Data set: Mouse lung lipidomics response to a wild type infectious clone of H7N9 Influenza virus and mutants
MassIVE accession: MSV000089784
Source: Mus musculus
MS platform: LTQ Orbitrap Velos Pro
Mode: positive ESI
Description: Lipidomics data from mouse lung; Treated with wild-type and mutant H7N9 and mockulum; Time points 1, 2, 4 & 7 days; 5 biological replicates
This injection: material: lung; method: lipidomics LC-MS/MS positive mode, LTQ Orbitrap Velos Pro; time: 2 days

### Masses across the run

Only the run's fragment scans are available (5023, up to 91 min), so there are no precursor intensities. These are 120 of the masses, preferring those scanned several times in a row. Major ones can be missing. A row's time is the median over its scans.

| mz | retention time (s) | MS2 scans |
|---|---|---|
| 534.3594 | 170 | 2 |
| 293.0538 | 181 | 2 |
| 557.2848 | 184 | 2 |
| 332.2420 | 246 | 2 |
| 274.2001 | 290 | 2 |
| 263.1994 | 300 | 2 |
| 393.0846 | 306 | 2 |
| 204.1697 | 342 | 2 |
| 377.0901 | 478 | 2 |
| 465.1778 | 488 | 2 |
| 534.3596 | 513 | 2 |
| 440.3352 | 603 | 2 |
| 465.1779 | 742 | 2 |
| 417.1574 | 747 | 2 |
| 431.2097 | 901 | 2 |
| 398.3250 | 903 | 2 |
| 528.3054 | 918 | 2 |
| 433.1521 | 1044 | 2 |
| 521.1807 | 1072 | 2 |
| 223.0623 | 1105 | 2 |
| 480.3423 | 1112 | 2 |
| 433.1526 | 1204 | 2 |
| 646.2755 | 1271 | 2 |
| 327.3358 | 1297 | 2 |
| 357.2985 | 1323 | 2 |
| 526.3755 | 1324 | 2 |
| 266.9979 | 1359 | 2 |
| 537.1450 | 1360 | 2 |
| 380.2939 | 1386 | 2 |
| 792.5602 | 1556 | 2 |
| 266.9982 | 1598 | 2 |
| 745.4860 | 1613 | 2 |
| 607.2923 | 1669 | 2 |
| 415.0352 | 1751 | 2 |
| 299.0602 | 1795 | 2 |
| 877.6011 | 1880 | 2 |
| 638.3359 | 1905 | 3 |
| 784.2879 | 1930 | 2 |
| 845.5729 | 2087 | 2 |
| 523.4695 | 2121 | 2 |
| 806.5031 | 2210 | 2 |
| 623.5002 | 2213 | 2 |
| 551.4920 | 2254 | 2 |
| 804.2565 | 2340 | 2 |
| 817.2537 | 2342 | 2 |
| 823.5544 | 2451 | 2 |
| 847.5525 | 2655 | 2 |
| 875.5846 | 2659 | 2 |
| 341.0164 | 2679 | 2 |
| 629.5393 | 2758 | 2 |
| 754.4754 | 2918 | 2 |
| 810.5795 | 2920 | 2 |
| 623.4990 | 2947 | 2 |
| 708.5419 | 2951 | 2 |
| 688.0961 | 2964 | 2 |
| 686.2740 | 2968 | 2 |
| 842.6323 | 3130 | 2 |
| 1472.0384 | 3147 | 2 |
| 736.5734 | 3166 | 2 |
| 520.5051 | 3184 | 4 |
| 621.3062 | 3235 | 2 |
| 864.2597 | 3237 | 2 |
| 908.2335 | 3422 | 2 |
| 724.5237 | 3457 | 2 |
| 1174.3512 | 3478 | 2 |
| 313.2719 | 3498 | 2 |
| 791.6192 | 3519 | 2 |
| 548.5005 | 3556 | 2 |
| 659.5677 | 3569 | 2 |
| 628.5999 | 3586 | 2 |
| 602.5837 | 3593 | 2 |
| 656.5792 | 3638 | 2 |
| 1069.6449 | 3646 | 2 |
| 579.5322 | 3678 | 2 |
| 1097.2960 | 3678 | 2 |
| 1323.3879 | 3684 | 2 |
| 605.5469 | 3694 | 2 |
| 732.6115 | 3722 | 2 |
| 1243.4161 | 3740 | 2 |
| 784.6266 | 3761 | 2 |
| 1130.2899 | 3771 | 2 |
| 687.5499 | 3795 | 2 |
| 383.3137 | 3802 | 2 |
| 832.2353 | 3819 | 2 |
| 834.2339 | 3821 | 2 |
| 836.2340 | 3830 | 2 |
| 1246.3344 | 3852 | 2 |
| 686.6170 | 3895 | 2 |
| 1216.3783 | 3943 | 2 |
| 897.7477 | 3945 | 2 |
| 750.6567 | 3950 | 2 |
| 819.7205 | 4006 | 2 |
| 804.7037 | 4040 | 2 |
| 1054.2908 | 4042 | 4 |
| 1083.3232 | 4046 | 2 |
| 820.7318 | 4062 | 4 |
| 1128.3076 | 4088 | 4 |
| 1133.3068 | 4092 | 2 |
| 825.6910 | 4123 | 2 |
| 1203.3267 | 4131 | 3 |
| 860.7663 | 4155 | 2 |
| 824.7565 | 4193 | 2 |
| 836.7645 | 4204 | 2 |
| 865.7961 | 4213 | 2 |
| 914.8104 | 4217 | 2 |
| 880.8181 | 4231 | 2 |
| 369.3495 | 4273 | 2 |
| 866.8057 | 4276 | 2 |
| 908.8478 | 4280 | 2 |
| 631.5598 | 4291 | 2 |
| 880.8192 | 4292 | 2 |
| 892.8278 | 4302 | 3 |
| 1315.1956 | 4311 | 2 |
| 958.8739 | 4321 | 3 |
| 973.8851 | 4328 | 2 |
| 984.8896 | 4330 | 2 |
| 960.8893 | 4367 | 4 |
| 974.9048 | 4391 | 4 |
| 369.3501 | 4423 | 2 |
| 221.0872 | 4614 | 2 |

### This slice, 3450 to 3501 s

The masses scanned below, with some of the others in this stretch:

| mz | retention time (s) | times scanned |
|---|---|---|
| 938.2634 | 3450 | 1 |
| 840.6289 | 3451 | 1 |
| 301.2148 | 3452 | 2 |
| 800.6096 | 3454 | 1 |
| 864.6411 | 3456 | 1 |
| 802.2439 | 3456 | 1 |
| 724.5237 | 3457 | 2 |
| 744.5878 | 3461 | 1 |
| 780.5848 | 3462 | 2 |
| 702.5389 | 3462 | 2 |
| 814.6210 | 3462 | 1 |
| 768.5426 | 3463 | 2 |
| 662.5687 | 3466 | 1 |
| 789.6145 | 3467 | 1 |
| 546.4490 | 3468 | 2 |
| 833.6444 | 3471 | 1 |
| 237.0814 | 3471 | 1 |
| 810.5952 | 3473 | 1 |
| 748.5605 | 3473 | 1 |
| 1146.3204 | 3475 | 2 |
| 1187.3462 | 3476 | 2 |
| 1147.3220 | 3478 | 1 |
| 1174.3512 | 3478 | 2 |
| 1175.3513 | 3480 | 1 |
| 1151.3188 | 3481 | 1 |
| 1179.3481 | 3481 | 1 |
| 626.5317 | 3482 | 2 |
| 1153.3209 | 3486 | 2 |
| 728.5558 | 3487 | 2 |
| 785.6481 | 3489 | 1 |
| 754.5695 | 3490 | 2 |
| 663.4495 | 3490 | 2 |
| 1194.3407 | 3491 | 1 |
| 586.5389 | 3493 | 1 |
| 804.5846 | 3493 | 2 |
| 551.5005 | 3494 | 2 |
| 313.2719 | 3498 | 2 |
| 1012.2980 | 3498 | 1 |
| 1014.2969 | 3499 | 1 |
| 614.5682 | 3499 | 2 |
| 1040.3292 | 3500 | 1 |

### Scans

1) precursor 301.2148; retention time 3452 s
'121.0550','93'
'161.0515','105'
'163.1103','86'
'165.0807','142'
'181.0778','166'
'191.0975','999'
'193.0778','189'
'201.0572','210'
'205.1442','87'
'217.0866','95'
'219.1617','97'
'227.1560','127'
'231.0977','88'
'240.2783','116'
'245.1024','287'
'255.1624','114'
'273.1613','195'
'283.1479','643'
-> Composition C20H29O2+; not identified further. This scan alone may not settle the call. Some main peaks are unassigned, so the spectrum may be mixed.

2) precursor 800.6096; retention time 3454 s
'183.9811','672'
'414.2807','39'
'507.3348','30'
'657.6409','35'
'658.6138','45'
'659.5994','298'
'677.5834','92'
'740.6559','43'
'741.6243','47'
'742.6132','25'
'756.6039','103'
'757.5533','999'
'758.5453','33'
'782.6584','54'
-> Tentative composition C45H87NO8P+.

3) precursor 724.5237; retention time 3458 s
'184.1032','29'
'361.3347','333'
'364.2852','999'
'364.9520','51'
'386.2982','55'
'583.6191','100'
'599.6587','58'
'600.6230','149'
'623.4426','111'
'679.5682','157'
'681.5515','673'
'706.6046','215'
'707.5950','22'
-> Composition C39H76NNaO7P+; not identified further. This scan alone may not settle the call.

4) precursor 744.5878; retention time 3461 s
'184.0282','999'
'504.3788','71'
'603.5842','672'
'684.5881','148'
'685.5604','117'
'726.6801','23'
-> Tentative composition C42H83NO7P+. This scan alone may not settle the call. Confidence 0.67.
Assigned peaks: 184.0282 = C8H9O3P+•; 504.3788 = C27H55NO5P+

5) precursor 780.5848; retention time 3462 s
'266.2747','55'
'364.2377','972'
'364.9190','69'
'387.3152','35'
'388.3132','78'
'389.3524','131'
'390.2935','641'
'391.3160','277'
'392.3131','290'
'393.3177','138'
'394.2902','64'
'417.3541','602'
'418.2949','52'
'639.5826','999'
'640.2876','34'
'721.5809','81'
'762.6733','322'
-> Tentative composition C45H83NO7P+. Confidence 0.76. Likely class: Glycerophospholipids.
Assigned peaks: 392.3131 = C24H42NO3+; 418.2949 = C25H40NO4+; 639.5826 = C40H80O3P+

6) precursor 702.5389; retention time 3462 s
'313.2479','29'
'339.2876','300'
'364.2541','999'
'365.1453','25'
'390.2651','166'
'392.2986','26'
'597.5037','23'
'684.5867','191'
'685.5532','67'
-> Composition C39H77NO7P+; not identified further.

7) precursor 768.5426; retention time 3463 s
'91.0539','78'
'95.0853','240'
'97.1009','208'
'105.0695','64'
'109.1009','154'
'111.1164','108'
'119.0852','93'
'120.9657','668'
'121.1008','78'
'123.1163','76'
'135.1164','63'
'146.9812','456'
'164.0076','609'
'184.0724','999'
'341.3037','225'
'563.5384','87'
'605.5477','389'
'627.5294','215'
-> Small ions: 135.1164 C10H15+, 123.1163 C9H15+, 121.1008 C9H13+, 119.0852 C9H11+, 111.1164 C8H15+, 109.1009 C8H13+, 105.0695 C8H9+, 97.1009 C7H13+, 95.0853 C7H11+, 91.0539 C7H7+.

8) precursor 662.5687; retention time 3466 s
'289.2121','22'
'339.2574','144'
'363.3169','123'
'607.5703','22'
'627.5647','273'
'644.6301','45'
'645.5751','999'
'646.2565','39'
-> Tentative composition C41H76NO5+.

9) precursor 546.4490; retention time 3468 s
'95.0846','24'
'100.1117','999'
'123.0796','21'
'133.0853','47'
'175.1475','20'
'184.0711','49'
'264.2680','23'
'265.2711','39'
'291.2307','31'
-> Small ions: 100.1117 C6H14N+. Tentative formulas, best first: C34H60NO4+, score 0.85.

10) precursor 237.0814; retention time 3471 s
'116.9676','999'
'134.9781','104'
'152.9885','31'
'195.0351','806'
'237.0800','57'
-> Likely inorganic or metal-containing ion. Confidence 0.93.

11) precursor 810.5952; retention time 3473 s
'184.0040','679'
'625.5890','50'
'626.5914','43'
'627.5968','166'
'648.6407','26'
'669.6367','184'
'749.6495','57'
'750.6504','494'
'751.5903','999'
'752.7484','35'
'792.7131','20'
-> Tentative composition C46H85NO8P+.

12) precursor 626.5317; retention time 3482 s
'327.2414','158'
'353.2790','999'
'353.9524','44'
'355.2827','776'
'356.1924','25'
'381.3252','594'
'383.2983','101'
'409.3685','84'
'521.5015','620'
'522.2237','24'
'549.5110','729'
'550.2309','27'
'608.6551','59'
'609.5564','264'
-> Tentative composition C37H72NO6+.

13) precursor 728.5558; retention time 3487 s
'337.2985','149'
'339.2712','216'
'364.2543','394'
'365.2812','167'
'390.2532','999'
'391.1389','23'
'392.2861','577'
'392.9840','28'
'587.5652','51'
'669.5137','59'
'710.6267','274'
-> Tentative composition C41H79NO7P+. This scan alone may not settle the call.

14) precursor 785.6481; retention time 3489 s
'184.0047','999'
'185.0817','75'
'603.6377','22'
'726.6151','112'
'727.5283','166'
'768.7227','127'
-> Tentative composition C45H90N2O6P+. This scan alone may not settle the call.

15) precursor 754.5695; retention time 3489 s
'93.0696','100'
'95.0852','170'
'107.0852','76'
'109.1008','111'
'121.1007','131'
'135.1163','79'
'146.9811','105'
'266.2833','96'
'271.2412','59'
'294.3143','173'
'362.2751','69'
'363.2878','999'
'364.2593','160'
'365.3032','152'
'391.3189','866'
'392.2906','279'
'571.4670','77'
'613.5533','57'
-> [M+H]+ of PE O-38:4, C43H80NO7P. Confidence 0.98.
Assigned peaks: 93.0696 = C7H9+; 95.0852 = C7H11+; 107.0852 = C8H11+; 109.1008 = C8H13+; 121.1007 = C9H13+; 135.1163 = C10H15+; 266.2833 = C18H36N+; 271.2412 = C20H31+; 294.3143 = C20H40N+; 363.2878 = C23H39O3+; 364.2593 = C18H39NO4P+; 365.3032 = C23H41O3+; 391.3189 = C25H43O3+; 392.2906 = C20H43NO4P+; 613.5533 = C41H73O3+

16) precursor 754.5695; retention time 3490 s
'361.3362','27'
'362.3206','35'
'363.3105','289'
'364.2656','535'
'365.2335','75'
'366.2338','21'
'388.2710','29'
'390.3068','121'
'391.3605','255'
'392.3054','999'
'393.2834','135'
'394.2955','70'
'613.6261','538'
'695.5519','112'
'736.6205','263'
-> Composition C43H81NO7P+; not identified further. This scan alone may not settle the call.

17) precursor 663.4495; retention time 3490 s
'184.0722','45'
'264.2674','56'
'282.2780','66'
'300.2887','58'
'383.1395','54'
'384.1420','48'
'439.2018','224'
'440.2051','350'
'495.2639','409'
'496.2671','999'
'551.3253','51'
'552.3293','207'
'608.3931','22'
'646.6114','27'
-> Tentatively Tris(2,4-di-tert-butylphenyl)phosphate, CC(C)(C)c1ccc(OP(=O)(Oc2ccc(C(C)(C)C)cc2C(C)(C)C)Oc2ccc(C(C)(C)C)cc2C(C)(C)C)c(C(C)(C)C)c1 (C42H63O4P, [M+H]+). Some main peaks are unassigned, so the spectrum may be mixed.

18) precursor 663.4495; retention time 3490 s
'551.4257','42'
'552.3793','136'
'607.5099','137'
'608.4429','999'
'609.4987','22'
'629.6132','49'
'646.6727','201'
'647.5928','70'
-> Composition C42H64O4P+; not identified further. This scan alone may not settle the call. Some main peaks are unassigned, so the spectrum may be mixed.

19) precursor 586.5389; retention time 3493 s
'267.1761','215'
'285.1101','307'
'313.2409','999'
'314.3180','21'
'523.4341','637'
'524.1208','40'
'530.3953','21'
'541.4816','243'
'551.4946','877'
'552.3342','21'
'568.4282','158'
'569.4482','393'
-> Tentative composition C35H72NO5+.

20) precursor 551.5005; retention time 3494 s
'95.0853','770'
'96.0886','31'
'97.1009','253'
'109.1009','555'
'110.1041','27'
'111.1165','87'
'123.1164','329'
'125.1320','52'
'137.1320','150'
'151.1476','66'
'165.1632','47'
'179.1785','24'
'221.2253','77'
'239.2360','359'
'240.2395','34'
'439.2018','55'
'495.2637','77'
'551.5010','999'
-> Composition C35H67O4+; not identified further. Confidence 1.00. Likely class: Glycerolipids.
Assigned peaks: 95.0853 = C7H11+; 97.1009 = C7H13+; 109.1009 = C8H13+; 111.1165 = C8H15+; 123.1164 = C9H15+; 125.1320 = C9H17+; 137.1320 = C10H17+; 151.1476 = C11H19+; 165.1632 = C12H21+; 221.2253 = C16H29+; 239.2360 = C16H31O+; 551.5010 = C35H67O4+ precursor

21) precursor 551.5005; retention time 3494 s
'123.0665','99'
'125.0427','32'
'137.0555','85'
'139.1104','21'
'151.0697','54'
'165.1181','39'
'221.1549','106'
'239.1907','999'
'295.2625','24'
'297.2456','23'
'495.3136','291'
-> Composition C35H67O4+; not identified further. This scan alone may not settle the call.

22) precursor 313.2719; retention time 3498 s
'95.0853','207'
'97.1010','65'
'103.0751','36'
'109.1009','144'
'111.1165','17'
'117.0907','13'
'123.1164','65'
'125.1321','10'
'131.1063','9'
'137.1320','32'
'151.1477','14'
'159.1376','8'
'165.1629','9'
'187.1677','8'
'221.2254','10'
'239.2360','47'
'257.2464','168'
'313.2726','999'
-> Composition C19H37O3+; not identified further. Confidence 1.00. Likely class: Glycerolipids.
Assigned peaks: 95.0853 = C7H11+; 97.1010 = C7H13+; 103.0751 = C5H11O2+; 109.1009 = C8H13+; 111.1165 = C8H15+; 117.0907 = C6H13O2+; 123.1164 = C9H15+; 125.1321 = C9H17+; 131.1063 = C7H15O2+; 137.1320 = C10H17+; 151.1477 = C11H19+; 165.1629 = C12H21+; 221.2254 = C16H29+ (loss of C3H8O3); 239.2360 = C16H31O+ (loss of C3H6O2); 257.2464 = C16H33O2+ (loss of C3H4O); 313.2726 = C19H37O3+ precursor

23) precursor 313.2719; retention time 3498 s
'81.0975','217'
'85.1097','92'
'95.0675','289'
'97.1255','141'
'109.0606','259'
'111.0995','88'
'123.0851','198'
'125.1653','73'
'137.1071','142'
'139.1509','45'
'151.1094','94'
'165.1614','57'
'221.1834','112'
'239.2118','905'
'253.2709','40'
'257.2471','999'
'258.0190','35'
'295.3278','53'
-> Tentative composition C19H37O3+. Some main peaks are unassigned, so the spectrum may be mixed.

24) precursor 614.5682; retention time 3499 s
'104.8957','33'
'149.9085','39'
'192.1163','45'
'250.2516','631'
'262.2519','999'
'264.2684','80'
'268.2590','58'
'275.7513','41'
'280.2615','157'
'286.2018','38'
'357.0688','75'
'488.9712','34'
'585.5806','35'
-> Tentative composition C37H76NO5+. This scan alone may not settle the call. Confidence 0.75.
Assigned peaks: 250.2516 = C17H32N+; 262.2519 = C18H32N+; 264.2684 = C18H34N+; 280.2615 = C18H34NO+

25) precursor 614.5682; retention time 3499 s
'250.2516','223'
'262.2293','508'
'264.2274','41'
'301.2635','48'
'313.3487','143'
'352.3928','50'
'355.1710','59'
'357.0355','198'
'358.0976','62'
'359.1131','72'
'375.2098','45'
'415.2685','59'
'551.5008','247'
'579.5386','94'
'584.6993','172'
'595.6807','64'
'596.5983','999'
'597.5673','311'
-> Tentative composition C37H76NO5+.

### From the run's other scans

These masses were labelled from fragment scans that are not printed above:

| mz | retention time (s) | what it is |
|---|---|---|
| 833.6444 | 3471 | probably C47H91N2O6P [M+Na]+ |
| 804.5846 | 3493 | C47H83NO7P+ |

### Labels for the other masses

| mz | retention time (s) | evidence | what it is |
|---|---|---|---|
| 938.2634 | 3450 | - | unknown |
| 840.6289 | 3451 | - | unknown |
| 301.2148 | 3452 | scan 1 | probably C20H29O2+ (the spectrum may be mixed) |
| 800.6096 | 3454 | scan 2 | tentatively C45H87NO8P+ |
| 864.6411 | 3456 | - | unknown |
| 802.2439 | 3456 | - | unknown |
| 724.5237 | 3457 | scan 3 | probably C39H76NNaO7P+ |
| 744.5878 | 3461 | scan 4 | tentatively C42H83NO7P+ |
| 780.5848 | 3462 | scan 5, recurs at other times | tentatively C45H83NO7P+ (perhaps background, or a peak's tail) |
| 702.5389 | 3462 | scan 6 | probably C39H77NO7P+ |
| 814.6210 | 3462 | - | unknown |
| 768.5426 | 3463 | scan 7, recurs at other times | unknown (perhaps background, or a peak's tail) |
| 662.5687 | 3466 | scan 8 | tentatively C41H76NO5+ |
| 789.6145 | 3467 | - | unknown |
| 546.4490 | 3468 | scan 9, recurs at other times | unknown (perhaps background, or a peak's tail) |
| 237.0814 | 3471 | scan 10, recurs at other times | probably an inorganic or metal-containing ion (perhaps background, or a peak's tail) |
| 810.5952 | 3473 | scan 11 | tentatively C46H85NO8P+ |
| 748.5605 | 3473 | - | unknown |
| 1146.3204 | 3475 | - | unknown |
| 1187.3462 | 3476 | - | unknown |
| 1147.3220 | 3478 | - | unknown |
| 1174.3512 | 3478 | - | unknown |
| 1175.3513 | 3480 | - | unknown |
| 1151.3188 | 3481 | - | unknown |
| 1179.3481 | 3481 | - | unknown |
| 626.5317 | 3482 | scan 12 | tentatively C37H72NO6+ |
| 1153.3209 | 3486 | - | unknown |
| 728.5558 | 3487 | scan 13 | tentatively C41H79NO7P+ |
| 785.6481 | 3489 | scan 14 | tentatively C45H90N2O6P+ |
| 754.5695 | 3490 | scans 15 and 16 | PE O-38:4, C43H80NO7P [M+H]+ |
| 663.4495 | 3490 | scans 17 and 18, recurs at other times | tentatively Tris(2,4-di-tert-butylphenyl)phosphate, C42H63O4P [M+H]+ (the spectrum may be mixed), usually a lab contaminant (perhaps background, or a peak's tail) |
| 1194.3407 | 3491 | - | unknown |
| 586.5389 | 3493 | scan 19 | tentatively C35H72NO5+ |
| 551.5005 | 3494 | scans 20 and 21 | C35H67O4+ |
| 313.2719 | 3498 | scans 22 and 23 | C19H37O3+ |
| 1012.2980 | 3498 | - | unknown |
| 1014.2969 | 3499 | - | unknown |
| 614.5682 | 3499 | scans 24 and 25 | tentatively C37H76NO5+ |
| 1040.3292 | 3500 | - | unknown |